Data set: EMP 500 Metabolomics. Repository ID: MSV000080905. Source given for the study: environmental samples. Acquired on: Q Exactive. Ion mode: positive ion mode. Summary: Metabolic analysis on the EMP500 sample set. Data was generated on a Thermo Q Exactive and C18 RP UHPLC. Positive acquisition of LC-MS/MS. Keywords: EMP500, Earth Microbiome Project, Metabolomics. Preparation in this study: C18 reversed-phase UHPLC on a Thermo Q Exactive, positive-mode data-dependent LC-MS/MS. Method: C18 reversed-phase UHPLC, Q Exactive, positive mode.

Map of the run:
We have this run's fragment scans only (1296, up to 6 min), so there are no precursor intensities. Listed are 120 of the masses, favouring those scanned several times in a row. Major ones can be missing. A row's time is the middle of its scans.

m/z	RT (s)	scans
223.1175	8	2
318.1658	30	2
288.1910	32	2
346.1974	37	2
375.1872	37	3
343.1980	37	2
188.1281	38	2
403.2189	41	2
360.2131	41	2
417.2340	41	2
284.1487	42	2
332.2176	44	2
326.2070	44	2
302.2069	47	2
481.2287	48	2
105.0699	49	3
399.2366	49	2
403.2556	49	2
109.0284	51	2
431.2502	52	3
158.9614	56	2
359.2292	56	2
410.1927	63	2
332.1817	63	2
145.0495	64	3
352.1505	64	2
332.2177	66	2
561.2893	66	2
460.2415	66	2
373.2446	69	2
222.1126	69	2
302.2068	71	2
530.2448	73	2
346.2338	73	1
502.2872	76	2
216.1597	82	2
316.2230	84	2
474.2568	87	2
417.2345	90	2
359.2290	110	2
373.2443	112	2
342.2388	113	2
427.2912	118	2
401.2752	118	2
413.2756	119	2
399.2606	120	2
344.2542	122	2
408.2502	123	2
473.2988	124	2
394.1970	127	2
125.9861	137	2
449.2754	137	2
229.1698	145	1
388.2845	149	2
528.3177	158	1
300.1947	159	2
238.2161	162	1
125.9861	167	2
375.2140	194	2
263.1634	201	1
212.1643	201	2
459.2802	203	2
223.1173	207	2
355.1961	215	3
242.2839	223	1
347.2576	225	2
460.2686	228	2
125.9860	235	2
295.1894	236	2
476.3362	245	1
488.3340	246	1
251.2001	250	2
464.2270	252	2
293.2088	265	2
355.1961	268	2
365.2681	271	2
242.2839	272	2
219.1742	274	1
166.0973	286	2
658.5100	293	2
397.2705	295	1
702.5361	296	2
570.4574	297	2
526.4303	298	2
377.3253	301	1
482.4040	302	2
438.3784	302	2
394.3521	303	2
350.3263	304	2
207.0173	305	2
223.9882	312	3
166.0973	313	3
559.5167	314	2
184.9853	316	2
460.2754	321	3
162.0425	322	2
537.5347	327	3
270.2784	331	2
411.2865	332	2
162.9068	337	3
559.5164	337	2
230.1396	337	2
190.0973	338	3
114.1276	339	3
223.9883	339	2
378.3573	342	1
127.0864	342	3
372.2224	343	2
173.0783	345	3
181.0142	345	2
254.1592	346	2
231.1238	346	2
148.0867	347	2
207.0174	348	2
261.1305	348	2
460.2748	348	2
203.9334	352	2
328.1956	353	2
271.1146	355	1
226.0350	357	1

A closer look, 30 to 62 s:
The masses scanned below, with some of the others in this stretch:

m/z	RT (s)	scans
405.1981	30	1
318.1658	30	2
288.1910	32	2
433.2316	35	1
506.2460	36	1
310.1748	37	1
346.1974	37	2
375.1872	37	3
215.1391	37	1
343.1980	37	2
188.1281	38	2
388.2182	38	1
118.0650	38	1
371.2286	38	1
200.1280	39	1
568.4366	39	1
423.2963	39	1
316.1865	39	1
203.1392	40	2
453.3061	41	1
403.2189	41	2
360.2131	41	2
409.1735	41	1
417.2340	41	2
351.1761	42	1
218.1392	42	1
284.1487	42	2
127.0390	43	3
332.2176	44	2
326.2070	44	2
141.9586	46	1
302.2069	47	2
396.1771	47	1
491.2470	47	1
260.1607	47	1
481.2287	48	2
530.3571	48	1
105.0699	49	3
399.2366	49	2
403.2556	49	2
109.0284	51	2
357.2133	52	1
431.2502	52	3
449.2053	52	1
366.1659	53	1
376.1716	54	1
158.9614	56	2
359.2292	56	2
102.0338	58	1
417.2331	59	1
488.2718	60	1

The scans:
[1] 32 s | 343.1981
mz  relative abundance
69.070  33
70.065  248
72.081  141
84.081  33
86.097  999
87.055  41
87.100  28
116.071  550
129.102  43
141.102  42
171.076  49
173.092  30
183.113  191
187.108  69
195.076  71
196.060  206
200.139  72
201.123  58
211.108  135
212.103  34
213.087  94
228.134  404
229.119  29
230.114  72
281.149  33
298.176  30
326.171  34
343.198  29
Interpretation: [M+H]+ of C15H26N4O5; a weak lead is Leu-Asn-Pro, CC(C)CC(N)C(=O)NC(CC(N)=O)C(=O)N1CCCC1C(=O)O or something close to it. (p = 0.52).
Annotated peaks:
343.198 = C15H27N4O5+ (precursor)
230.114 = C9H16N3O4+ (loss of C6H11NO)
228.134 = C10H18N3O3+ (loss of C5H9NO2)
213.087 = C9H13N2O4+ (loss of C6H14N2O)
211.108 = C10H15N2O3+ (loss of C5H12N2O2)
201.123 = C9H17N2O3+ (loss of C6H10N2O2)
200.139 = C9H18N3O2+ (loss of C6H9NO3)
196.060 = C9H10NO4+ (loss of C6H17N3O)
195.076 = C9H11N2O3+ (loss of C6H16N2O2)
187.108 = C8H15N2O3+ (loss of C7H12N2O2)
183.113 = C9H15N2O2+ (loss of C6H12N2O3)
171.076 = C7H11N2O3+ (loss of C8H16N2O2)
141.102 = C7H13N2O+
129.102 = C6H13N2O+
116.071 = C5H10NO2+
87.055 = C3H7N2O+
86.097 = C5H12N+
72.081 = C4H10N+
70.065 = C4H8N+

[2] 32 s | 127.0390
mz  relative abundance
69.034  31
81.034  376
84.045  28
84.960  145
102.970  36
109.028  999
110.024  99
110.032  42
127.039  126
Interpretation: Composition C6H7O3+; not identified further. (p = 1.00).
Annotated peaks:
127.039 = C6H7O3+ (precursor)
109.028 = C6H5O2+ (loss of H2O)
81.034 = C5H5O+ (loss of CH2O2)

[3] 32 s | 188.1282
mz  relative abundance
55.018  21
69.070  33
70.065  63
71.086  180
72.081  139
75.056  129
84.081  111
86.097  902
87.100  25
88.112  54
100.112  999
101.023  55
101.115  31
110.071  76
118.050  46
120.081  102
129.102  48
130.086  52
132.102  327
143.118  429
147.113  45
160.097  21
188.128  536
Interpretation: Ion C9H18NO3+, likely [M+H]+ of C9H17NO3; structure open. (p = 0.82).
Annotated peaks:
188.128 = C9H18NO3+ (precursor)
132.102 = C6H14NO2+ (loss of C3H4O)
130.086 = C6H12NO2+ (loss of C3H6O)
120.081 = C8H10N+
118.050 = C4H8NO3+ (loss of C5H10)
101.023 = C4H5O3+ (loss of C5H13N)
100.112 = C6H14N+ (loss of C3H4O3)
88.112 = C5H14N+ (loss of C4H4O3)
86.097 = C5H12N+ (loss of C4H6O3)
84.081 = C5H10N+ (loss of C4H8O3)
72.081 = C4H10N+ (loss of C5H8O3)
71.086 = C5H11+ (loss of C4H7NO3)
70.065 = C4H8N+ (loss of C5H10O3)

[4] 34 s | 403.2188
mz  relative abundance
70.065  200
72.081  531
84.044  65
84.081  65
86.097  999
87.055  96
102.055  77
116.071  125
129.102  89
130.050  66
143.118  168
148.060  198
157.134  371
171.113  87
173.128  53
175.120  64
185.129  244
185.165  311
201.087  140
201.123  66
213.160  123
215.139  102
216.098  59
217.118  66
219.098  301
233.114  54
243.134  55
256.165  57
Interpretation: Ion C17H31N4O7+, likely [M+H]+ of C17H30N4O7; structure open. (p = 0.93).
Annotated peaks:
256.165 = C12H22N3O3+ (loss of C5H9NO4)
243.134 = C11H19N2O4+ (loss of C6H12N2O3)
233.114 = C9H17N2O5+ (loss of C8H14N2O2)
219.098 = C8H15N2O5+ (loss of C9H16N2O2)
217.118 = C9H17N2O4+ (loss of C8H14N2O3)
216.098 = C8H14N3O4+ (loss of C9H17NO3)
215.139 = C10H19N2O3+ (loss of C7H12N2O4)
213.160 = C11H21N2O2+ (loss of C6H10N2O5)
201.123 = C9H17N2O3+
201.087 = C8H13N2O4+
185.165 = C10H21N2O+
185.129 = C9H17N2O2+
173.128 = C8H17N2O2+
171.113 = C8H15N2O2+
157.134 = C8H17N2O+
148.060 = C5H10NO4+
143.118 = C7H15N2O+
130.050 = C5H8NO3+
129.102 = C6H13N2O+
116.071 = C5H10NO2+
102.055 = C4H8NO2+
87.055 = C3H7N2O+
86.097 = C5H12N+
84.081 = C5H10N+
84.044 = C4H6NO+
72.081 = C4H10N+
70.065 = C4H8N+

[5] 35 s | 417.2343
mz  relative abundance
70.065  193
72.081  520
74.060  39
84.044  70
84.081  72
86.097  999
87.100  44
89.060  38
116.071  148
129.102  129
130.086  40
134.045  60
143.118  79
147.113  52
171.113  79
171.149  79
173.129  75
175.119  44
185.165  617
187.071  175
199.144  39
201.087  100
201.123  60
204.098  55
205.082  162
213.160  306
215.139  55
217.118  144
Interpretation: Ion C18H33N4O7+, likely [M+H]+ of C18H32N4O7; structure open. (p = 0.97). Likely class: Polypeptides.
Annotated peaks:
217.118 = C9H17N2O4+
215.139 = C10H19N2O3+
213.160 = C11H21N2O2+
205.082 = C7H13N2O5+
204.098 = C7H14N3O4+
201.123 = C9H17N2O3+
201.087 = C8H13N2O4+
187.071 = C7H11N2O4+
185.165 = C10H21N2O+
175.119 = C6H15N4O2+
173.129 = C8H17N2O2+
171.149 = C9H19N2O+
171.113 = C8H15N2O2+
147.113 = C6H15N2O2+
143.118 = C7H15N2O+
134.045 = C4H8NO4+
129.102 = C6H13N2O+
116.071 = C5H10NO2+
86.097 = C5H12N+
84.081 = C5H10N+
84.044 = C4H6NO+
72.081 = C4H10N+
70.065 = C4H8N+

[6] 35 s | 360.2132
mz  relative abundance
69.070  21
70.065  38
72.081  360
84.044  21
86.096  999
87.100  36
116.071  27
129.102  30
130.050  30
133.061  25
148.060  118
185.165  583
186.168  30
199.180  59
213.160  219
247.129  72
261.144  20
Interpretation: [M+H]+ of C16H29N3O6; a weak lead is Ile-Val-Glu, CCC(C)C(N)C(=O)NC(C(=O)NC(CCC(=O)O)C(=O)O)C(C)C or something close to it. (p = 0.52).
Possible structures for C16H29N3O6 [M+H]+ (probability):
Ile-Val-Glu, CCC(C)C(N)C(=O)NC(C(=O)NC(CCC(=O)O)C(=O)O)C(C)C, p=0.41
Leu-Val-Glu, CC(C)CC(N)C(=O)NC(C(=O)NC(CCC(=O)O)C(=O)O)C(C)C, p=0.06
Val-Ile-Glu, CCC(C)C(NC(=O)C(N)C(C)C)C(=O)NC(CCC(=O)O)C(=O)O, p=0.04
none of these, p=0.49
Annotated peaks:
247.129 = C10H19N2O5+ (loss of C6H11NO)
213.160 = C11H21N2O2+ (loss of C5H9NO4)
199.180 = C11H23N2O+ (loss of C5H7NO5)
185.165 = C10H21N2O+ (loss of C6H9NO5)
148.060 = C5H10NO4+
86.096 = C5H12N+
72.081 = C4H10N+

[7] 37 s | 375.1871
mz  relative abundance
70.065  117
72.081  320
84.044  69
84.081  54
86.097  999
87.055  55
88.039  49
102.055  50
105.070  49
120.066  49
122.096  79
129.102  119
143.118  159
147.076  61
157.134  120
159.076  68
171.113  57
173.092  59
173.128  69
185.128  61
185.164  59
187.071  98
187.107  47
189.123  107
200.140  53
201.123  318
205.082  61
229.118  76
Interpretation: Ion C15H27N4O7+, likely [M+H]+ of C15H26N4O7; structure open. (p = 0.93).
Annotated peaks:
229.118 = C10H17N2O4+ (loss of C5H10N2O3)
205.082 = C7H13N2O5+ (loss of C8H14N2O2)
201.123 = C9H17N2O3+ (loss of C6H10N2O4)
200.140 = C9H18N3O2+ (loss of C6H9NO5)
189.123 = C8H17N2O3+ (loss of C7H10N2O4)
187.107 = C8H15N2O3+ (loss of C7H12N2O4)
187.071 = C7H11N2O4+ (loss of C8H16N2O3)
185.164 = C10H21N2O+ (loss of C5H6N2O6)
185.128 = C9H17N2O2+ (loss of C6H10N2O5)
173.128 = C8H17N2O2+
173.092 = C7H13N2O3+
171.113 = C8H15N2O2+
159.076 = C6H11N2O3+
157.134 = C8H17N2O+
147.076 = C5H11N2O3+
143.118 = C7H15N2O+
129.102 = C6H13N2O+
122.096 = C8H12N+
120.066 = C4H10NO3+
105.070 = C8H9+
102.055 = C4H8NO2+
88.039 = C3H6NO2+
87.055 = C3H7N2O+
86.097 = C5H12N+
84.081 = C5H10N+
84.044 = C4H6NO+
72.081 = C4H10N+
70.065 = C4H8N+

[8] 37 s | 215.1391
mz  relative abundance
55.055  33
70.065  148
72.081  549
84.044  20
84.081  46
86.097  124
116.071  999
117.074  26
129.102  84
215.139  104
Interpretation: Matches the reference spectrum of Valylproline. Formula C10H18N2O3, ion [M+H]+, structure CC(C)C(N)C(=O)N1CCCC1C(=O)O.
Annotated peaks:
215.139 = C10H19N2O3+ (precursor)
129.102 = C6H13N2O+ (loss of C4H6O2)
116.071 = C5H10NO2+ (piece *N1CCCC1C(=O)O)
86.097 = C5H12N+ (loss of C5H7NO3)
84.081 = C5H10N+ (loss of C5H9NO3)
84.044 = C4H6NO+ (loss of C6H13NO2)
72.081 = C4H10N+ valine immonium
70.065 = C4H8N+ pyrrolinium (proline/pyrrolidine immonium)
55.055 = C4H7+ (loss of C6H12N2O3)

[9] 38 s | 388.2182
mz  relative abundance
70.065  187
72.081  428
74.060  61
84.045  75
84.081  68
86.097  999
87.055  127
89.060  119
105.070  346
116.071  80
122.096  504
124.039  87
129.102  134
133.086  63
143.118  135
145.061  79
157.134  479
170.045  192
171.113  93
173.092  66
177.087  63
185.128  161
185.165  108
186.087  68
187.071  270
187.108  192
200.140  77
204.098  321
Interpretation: Ranked ion formulas (unconfirmed): C16H30N5O6+ 0.54. The first would be C16H29N5O6 as [M+H]+. If C16H30N5O6+: assigned ions: 204.098 C7H14N3O4+, 200.140 C9H18N3O2+, 187.108 C8H15N2O3+, 187.071 C7H11N2O4+, 186.087 C7H12N3O3+, 185.165 C10H21N2O+, 185.128 C9H17N2O2+, 177.087 C6H13N2O4+, 173.092 C7H13N2O3+, 171.113 C8H15N2O2+, 170.045 C7H8NO4+, 157.134 C8H17N2O+, 145.061 C5H9N2O3+, 143.118 C7H15N2O+, 133.086 C6H13O3+, 129.102 C6H13N2O+, 124.039 C6H6NO2+, 122.096 C8H12N+, 116.071 C5H10NO2+, 105.070 C8H9+, 89.060 C4H9O2+, 87.055 C3H7N2O+, 86.097 C5H12N+, 84.081 C5H10N+, 84.045 C4H6NO+, 74.060 C3H8NO+, 72.081 C4H10N+, 70.065 C4H8N+. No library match.

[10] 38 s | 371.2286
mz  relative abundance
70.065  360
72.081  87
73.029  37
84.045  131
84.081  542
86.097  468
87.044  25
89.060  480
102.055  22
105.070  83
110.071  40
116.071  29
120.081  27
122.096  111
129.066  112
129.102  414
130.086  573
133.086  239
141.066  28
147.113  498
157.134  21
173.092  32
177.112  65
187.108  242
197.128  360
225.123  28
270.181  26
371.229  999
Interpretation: Composition C17H31N4O5+; not identified further. (p = 1.00).
Possible structures (probability):
Pyroglutamylisoleucyllysine, CCC(C)C(NC(=O)C1CCC(=O)N1)C(=O)NC(CCCCN)C(=O)O as [M+H]+, p=0.21
PyroGlu-Leu-Lys, CC(C)CC(NC(=O)C1CCC(=O)N1)C(=O)NC(CCCCN)C(=O)O as [M+H]+, p=0.07
glutamylisoleucyllysine, CCC(C)C(NC(=O)C(N)CCC(=O)O)C(=O)NC(CCCCN)C(=O)O as [M+H-H2O]+, p=0.04
glutamylleucyllysine, CC(C)CC(NC(=O)C(N)CCC(=O)O)C(=O)NC(CCCCN)C(=O)O as [M+H-H2O]+, p=0.04
none of these, p=0.64
Annotated peaks:
371.229 = C17H31N4O5+ (precursor)
270.181 = C13H24N3O3+ (loss of C4H7NO2)
225.123 = C11H17N2O3+ (loss of C6H14N2O2)
197.128 = C10H17N2O2+ (loss of C7H14N2O3)
187.108 = C8H15N2O3+ (loss of C9H16N2O2)
173.092 = C7H13N2O3+ (loss of C10H18N2O2)
147.113 = C6H15N2O2+
141.066 = C6H9N2O2+
130.086 = C6H12NO2+
129.102 = C6H13N2O+
129.066 = C5H9N2O2+
122.096 = C8H12N+
120.081 = C8H10N+
116.071 = C5H10NO2+
110.071 = C5H8N3+
105.070 = C8H9+
87.044 = C4H7O2+
86.097 = C5H12N+
84.081 = C5H10N+
84.045 = C4H6NO+
73.029 = C3H5O2+
72.081 = C4H10N+
70.065 = C4H8N+

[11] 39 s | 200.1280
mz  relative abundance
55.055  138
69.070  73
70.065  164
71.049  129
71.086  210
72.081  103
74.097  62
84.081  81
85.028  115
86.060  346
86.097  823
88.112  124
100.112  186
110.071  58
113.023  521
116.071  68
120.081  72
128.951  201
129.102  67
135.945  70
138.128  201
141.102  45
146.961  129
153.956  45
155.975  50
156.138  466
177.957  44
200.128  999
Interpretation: Composition C10H18NO3+; not identified further. (p = 0.95).
Annotated peaks:
200.128 = C10H18NO3+ (precursor)
156.138 = C9H18NO+ (loss of CO2)
138.128 = C9H16N+ (loss of CH2O3)
120.081 = C8H10N+
116.071 = C5H10NO2+ (loss of C5H8O)
113.023 = C5H5O3+ (loss of C5H13N)
100.112 = C6H14N+ (loss of C4H4O3)
88.112 = C5H14N+ (loss of C5H4O3)
86.097 = C5H12N+ (loss of C5H6O3)
86.060 = C4H8NO+ (loss of C6H10O2)
85.028 = C4H5O2+ (loss of C6H13NO)
84.081 = C5H10N+ (loss of C5H8O3)
74.097 = C4H12N+ (loss of C6H6O3)
72.081 = C4H10N+ (loss of C6H8O3)
71.086 = C5H11+ (loss of C5H7NO3)
71.049 = C4H7O+ (loss of C6H11NO2)
70.065 = C4H8N+ (loss of C6H10O3)
69.070 = C5H9+ (loss of C5H9NO3)
55.055 = C4H7+ (loss of C6H11NO3)

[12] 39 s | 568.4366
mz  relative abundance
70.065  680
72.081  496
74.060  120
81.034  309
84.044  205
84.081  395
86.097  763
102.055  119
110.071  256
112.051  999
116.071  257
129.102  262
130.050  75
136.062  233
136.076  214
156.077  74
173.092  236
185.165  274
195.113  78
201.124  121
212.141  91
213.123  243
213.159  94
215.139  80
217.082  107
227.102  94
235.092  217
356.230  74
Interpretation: Low-mass fragments fit 173.092 C7H13N2O3+, 136.076 C8H10NO+, 136.062 C5H6N5+, 130.050 C5H8NO3+, 129.102 C6H13N2O+, 116.071 C5H10NO2+, 112.051 C4H6N3O+, 110.071 C5H8N3+, 102.055 C4H8NO2+, 86.097 C5H12N+, 84.081 C5H10N+, 84.044 C4H6NO+, 81.034 C5H5O+, 74.060 C3H8NO+, 72.081 C4H10N+, 70.065 C4H8N+. Commonly read as 136.076 (tyrosine immonium), 136.062 (protonated adenine), 110.071 (histidine immonium), though other structures fit. Formula: undetermined. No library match.

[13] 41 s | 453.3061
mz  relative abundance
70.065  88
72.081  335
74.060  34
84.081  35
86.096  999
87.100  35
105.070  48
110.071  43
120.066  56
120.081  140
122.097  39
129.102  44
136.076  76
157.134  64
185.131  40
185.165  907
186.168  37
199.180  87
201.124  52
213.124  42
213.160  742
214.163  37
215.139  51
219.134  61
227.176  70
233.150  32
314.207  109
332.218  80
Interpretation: Ranked ion formulas (unconfirmed): C23H41N4O5+ 0.60. The first would be C23H40N4O5 as [M+H]+. If C23H41N4O5+: assigned ions: 332.218 C15H30N3O5+, 314.207 C15H28N3O4+, 227.176 C12H23N2O2+, 219.134 C9H19N2O4+, 215.139 C10H19N2O3+, 213.160 C11H21N2O2+, 213.124 C10H17N2O3+, 201.124 C9H17N2O3+, 199.180 C11H23N2O+, 185.165 C10H21N2O+, 157.134 C8H17N2O+, 136.076 C8H10NO+, 129.102 C6H13N2O+, 120.081 C8H10N+, 120.066 C4H10NO3+, 110.071 C5H8N3+, 105.070 C8H9+, 86.096 C5H12N+, 72.081 C4H10N+, 70.065 C4H8N+. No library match.

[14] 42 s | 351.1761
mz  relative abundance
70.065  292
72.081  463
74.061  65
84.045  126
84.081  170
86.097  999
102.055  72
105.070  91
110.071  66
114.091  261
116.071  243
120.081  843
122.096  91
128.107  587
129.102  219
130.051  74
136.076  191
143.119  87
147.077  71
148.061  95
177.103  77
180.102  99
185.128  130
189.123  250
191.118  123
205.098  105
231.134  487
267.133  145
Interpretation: Precursor loses C6H10O5 to 189.123. Ranked ion formulas (unconfirmed): C14H27N2O8+ 0.69. The first would be C14H26N2O8 as [M+H]+. If C14H27N2O8+: assigned product ions: 267.133 C13H19N2O4+, 231.134 C10H19N2O4+, 191.118 C11H15N2O+, 189.123 C8H17N2O3+, 185.128 C9H17N2O2+, 180.102 C10H14NO2+, 177.103 C10H13N2O+, 148.061 C5H10NO4+, 147.077 C5H11N2O3+, 143.119 C7H15N2O+, 136.076 C8H10NO+, 130.051 C5H8NO3+, 129.102 C6H13N2O+, 128.107 C7H14NO+, 122.096 C8H12N+, 120.081 C8H10N+, 116.071 C5H10NO2+, 114.091 C6H12NO+, 105.070 C8H9+, 102.055 C4H8NO2+, 86.097 C5H12N+, 84.081 C5H10N+, 84.045 C4H6NO+, 74.061 C3H8NO+, 72.081 C4H10N+, 70.065 C4H8N+. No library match.

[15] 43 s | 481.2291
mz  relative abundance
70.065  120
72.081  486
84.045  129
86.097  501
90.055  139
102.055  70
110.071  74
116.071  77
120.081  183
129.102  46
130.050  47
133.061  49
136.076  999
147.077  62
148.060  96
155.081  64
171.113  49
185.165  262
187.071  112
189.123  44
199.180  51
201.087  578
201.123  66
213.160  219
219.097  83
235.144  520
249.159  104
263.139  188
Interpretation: Ion C22H33N4O8+, likely [M+H]+ of C22H32N4O8; structure open. (p = 0.97).
Possible structures for C22H32N4O8 [M+H]+ (probability):
CC(NC(=O)C(CCC(=O)O)NC(=O)C(NC(=O)C(N)Cc1ccc(O)cc1)C(C)C)C(=O)O (in silico), p=0.11
CC(NC(=O)C(NC(=O)C(N)Cc1ccc(O)cc1)C(C)C)C(=O)NC(CCC(=O)O)C(=O)O, p=0.05
none of these, p=0.84
Annotated peaks:
263.139 = C14H19N2O3+
249.159 = C14H21N2O2+
235.144 = C13H19N2O2+
219.097 = C8H15N2O5+
213.160 = C11H21N2O2+
201.123 = C9H17N2O3+
201.087 = C8H13N2O4+
199.180 = C11H23N2O+
189.123 = C8H17N2O3+
187.071 = C7H11N2O4+
185.165 = C10H21N2O+
171.113 = C8H15N2O2+
155.081 = C7H11N2O2+
148.060 = C5H10NO4+
147.077 = C5H11N2O3+
136.076 = C8H10NO+
133.061 = C4H9N2O3+
130.050 = C5H8NO3+
129.102 = C6H13N2O+
120.081 = C8H10N+
116.071 = C5H10NO2+
110.071 = C5H8N3+
102.055 = C4H8NO2+
90.055 = C3H8NO2+
86.097 = C5H12N+
84.045 = C4H6NO+
72.081 = C4H10N+
70.065 = C4H8N+

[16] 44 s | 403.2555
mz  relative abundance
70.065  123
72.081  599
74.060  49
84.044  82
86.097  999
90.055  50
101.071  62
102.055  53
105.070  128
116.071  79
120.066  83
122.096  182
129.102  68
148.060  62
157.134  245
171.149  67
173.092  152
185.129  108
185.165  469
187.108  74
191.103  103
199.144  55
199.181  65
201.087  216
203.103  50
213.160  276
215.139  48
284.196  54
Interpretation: Ion C18H35N4O6+, likely [M+H]+ of C18H34N4O6; structure open. (p = 0.95).
Annotated peaks:
215.139 = C10H19N2O3+ (loss of C8H16N2O3)
213.160 = C11H21N2O2+ (loss of C7H14N2O4)
203.103 = C8H15N2O4+
201.087 = C8H13N2O4+
199.181 = C11H23N2O+
199.144 = C10H19N2O2+
191.103 = C7H15N2O4+
187.108 = C8H15N2O3+
185.165 = C10H21N2O+
185.129 = C9H17N2O2+
173.092 = C7H13N2O3+
171.149 = C9H19N2O+
157.134 = C8H17N2O+
148.060 = C5H10NO4+
129.102 = C6H13N2O+
122.096 = C8H12N+
120.066 = C4H10NO3+
116.071 = C5H10NO2+
105.070 = C8H9+
102.055 = C4H8NO2+
101.071 = C4H9N2O+
90.055 = C3H8NO2+
86.097 = C5H12N+
84.044 = C4H6NO+
74.060 = C3H8NO+
72.081 = C4H10N+
70.065 = C4H8N+

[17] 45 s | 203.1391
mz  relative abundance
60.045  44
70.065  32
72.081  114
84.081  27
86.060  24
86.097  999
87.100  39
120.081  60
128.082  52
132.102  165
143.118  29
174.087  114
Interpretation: Ion C9H19N2O3+, likely [M+H]+ of C9H18N2O3; structure open. (p = 0.96).
Possible structures for C9H18N2O3 [M+H]+ (probability):
Ala-Ile, CCC(C)C(NC(=O)C(C)N)C(=O)O, p=0.13
Ala-Leu, CC(C)CC(NC(=O)C(C)N)C(=O)O, p=0.04
none of these, p=0.83
Annotated peaks:
132.102 = C6H14NO2+ (loss of C3H5NO)
120.081 = C8H10N+
86.097 = C5H12N+ (loss of C4H7NO3)
72.081 = C4H10N+ (loss of C5H9NO3)
60.045 = C2H6NO+ (loss of C7H13NO2)

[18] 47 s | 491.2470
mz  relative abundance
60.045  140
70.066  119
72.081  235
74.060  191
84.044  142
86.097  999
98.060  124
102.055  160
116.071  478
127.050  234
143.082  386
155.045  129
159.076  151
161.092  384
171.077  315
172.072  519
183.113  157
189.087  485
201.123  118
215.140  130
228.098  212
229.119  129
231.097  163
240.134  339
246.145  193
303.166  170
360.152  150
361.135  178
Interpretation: Low-mass fragments fit 172.072 C6H10N3O3+, 171.077 C7H11N2O3+, 161.092 C6H13N2O3+, 159.076 C6H11N2O3+, 155.045 C6H7N2O3+, 143.082 C6H11N2O2+, 127.050 C5H7N2O2+, 116.071 C5H10NO2+, 102.055 C4H8NO2+, 98.060 C5H8NO+, 86.097 C5H12N+, 84.044 C4H6NO+, 74.060 C3H8NO+, 72.081 C4H10N+, 70.066 C4H8N+, 60.045 C2H6NO+. Commonly read as 86.097 (leucine or isoleucine immonium), though other structures fit. Ranked ion formulas (unconfirmed): C22H36N4NaO7+ 0.31. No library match.

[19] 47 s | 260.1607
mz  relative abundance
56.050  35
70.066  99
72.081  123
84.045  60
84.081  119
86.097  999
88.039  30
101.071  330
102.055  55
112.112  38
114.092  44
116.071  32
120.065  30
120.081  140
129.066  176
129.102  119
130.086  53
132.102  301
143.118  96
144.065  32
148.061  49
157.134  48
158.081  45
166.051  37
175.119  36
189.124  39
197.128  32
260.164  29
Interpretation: Ion C11H22N3O4+, likely [M+H]+ of C11H21N3O4; structure open. (p = 0.96).
Possible structures for C11H21N3O4 [M+H]+ (probability):
Ala-Gly-Ile, CCC(C)C(NC(=O)CNC(=O)C(C)N)C(=O)O, p=0.11
Ala-Gly-Leu, CC(C)CC(NC(=O)CNC(=O)C(C)N)C(=O)O, p=0.03
none of these, p=0.86
Annotated peaks:
158.081 = C7H12NO3+ (loss of C4H10N2O)
157.134 = C8H17N2O+ (loss of C3H5NO3)
148.061 = C5H10NO4+ (loss of C6H12N2)
143.118 = C7H15N2O+ (loss of C4H7NO3)
132.102 = C6H14NO2+ (loss of C5H8N2O2)
130.086 = C6H12NO2+ (loss of C5H10N2O2)
129.102 = C6H13N2O+ (loss of C5H9NO3)
129.066 = C5H9N2O2+ (loss of C6H13NO2)
120.081 = C8H10N+
114.092 = C6H12NO+ (loss of C5H10N2O3)
102.055 = C4H8NO2+ (loss of C7H14N2O2)
101.071 = C4H9N2O+ (loss of C7H13NO3)
86.097 = C5H12N+ (loss of C6H10N2O4)
84.081 = C5H10N+ (loss of C6H12N2O4)
84.045 = C4H6NO+ (loss of C7H16N2O3)
72.081 = C4H10N+ (loss of C7H12N2O4)
70.066 = C4H8N+ (loss of C7H14N2O4)

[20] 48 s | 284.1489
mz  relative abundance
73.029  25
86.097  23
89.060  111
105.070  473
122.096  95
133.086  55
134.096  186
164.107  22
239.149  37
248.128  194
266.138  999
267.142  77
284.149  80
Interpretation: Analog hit: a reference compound | OCC(O)C(O)C(O)C(CO)NCCc1ccccc1 | [M+H]+ | delta -2.0157 | -H2. Ion C14H22NO5+, neutral C14H21NO5. Reads as two fewer hydrogens (one more ring or double bond). Treat the relationship as a lead only.
Annotated peaks:
284.149 = C14H22NO5+ (precursor)
266.138 = C14H20NO4+ (loss of H2O)
248.128 = C14H18NO3+ (loss of 2 H2O)
164.107 = C10H14NO+ (loss of C4H8O4)
134.096 = C9H12N+ (loss of C5H10O5)
122.096 = C8H12N+ (loss of C6H10O5)
105.070 = C8H9+ (loss of C6H13NO5)

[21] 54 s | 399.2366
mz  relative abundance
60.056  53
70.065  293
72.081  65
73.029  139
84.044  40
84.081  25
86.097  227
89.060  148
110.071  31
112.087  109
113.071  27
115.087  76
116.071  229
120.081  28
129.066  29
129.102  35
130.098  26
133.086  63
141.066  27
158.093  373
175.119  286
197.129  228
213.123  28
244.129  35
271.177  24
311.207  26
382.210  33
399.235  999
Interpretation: Ion C17H31N6O5+, likely [M+H]+ of C17H30N6O5; structure open. (p = 0.94).
Possible structures (probability):
CC(C)CC(NC(=O)C1CCC(=O)N1)C(=O)NC(CCCN=C(N)N)C(=O)O as [M+H]+, p=0.10
glutamylleucylarginine, CC(C)CC(NC(=O)C(N)CCC(=O)O)C(=O)NC(CCCN=C(N)N)C(=O)O as [M+H-H2O]+, p=0.04
Pyroglutamylisoleucylarginine, CCC(C)C(NC(=O)C1CCC(=O)N1)C(=O)NC(CCCN=C(N)N)C(=O)O as [M+H]+, p=0.04
none of these, p=0.82
Annotated peaks:
399.235 = C17H31N6O5+ (precursor)
311.207 = C15H27N4O3+ (loss of C2H4N2O2)
271.177 = C12H23N4O3+ (loss of C5H8N2O2)
244.129 = C10H18N3O4+ (loss of C7H13N3O)
213.123 = C10H17N2O3+ (loss of C7H14N4O2)
197.129 = C10H17N2O2+
175.119 = C6H15N4O2+
158.093 = C6H12N3O2+
141.066 = C6H9N2O2+
130.098 = C5H12N3O+
129.102 = C6H13N2O+
129.066 = C5H9N2O2+
120.081 = C8H10N+
116.071 = C5H10NO2+
115.087 = C5H11N2O+
113.071 = C5H9N2O+
112.087 = C5H10N3+
110.071 = C5H8N3+
86.097 = C5H12N+
84.081 = C5H10N+
84.044 = C4H6NO+
73.029 = C3H5O2+
72.081 = C4H10N+
70.065 = C4H8N+

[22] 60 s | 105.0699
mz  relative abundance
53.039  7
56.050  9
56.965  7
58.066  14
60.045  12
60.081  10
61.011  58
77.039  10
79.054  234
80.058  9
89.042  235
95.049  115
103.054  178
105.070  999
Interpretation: Composition C8H9+; not identified further.

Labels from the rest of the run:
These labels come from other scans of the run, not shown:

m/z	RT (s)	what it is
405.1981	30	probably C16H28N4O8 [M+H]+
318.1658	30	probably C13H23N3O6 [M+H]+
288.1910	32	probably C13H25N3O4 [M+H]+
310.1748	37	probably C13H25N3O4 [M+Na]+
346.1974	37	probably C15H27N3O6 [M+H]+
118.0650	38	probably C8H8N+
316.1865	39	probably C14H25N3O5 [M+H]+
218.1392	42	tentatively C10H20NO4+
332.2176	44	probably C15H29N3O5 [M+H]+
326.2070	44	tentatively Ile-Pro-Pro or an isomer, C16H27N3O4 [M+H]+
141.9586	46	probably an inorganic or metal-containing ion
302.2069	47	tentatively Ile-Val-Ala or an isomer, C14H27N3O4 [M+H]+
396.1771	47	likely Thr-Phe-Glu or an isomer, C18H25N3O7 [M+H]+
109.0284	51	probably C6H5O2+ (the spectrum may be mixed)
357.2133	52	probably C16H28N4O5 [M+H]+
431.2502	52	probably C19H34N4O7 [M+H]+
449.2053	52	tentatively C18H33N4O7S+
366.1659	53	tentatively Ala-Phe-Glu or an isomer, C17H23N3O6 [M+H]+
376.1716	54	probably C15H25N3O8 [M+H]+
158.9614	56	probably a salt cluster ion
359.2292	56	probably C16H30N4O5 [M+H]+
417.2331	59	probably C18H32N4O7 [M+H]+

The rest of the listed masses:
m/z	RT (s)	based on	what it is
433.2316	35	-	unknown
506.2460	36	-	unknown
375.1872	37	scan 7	probably C15H26N4O7 [M+H]+
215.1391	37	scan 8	putatively Valylproline, C10H18N2O3 [M+H]+
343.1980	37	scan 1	tentatively Leu-Asn-Pro or an isomer, C15H26N4O5 [M+H]+
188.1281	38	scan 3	probably C9H17NO3 [M+H]+
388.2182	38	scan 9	unknown
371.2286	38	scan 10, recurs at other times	C17H31N4O5+ (perhaps background, or a peak's tail)
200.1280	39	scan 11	C10H18NO3+
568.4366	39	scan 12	unknown
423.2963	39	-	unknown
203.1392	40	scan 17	probably C9H18N2O3 [M+H]+
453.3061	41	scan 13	unknown
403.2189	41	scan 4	probably C17H30N4O7 [M+H]+
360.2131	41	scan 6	tentatively Ile-Val-Glu or an isomer, C16H29N3O6 [M+H]+
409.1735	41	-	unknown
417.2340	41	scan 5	probably C18H32N4O7 [M+H]+
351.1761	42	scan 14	unknown
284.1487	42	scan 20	probably C14H21NO5 [M+H]+
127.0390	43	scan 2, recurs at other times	C6H7O3+ (perhaps background, or a peak's tail)
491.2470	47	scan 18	unknown
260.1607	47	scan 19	probably C11H21N3O4 [M+H]+
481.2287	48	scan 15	probably C22H32N4O8 [M+H]+
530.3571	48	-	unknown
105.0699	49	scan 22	probably C8H9+
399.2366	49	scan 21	probably C17H30N6O5 [M+H]+
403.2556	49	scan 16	probably C18H34N4O6 [M+H]+
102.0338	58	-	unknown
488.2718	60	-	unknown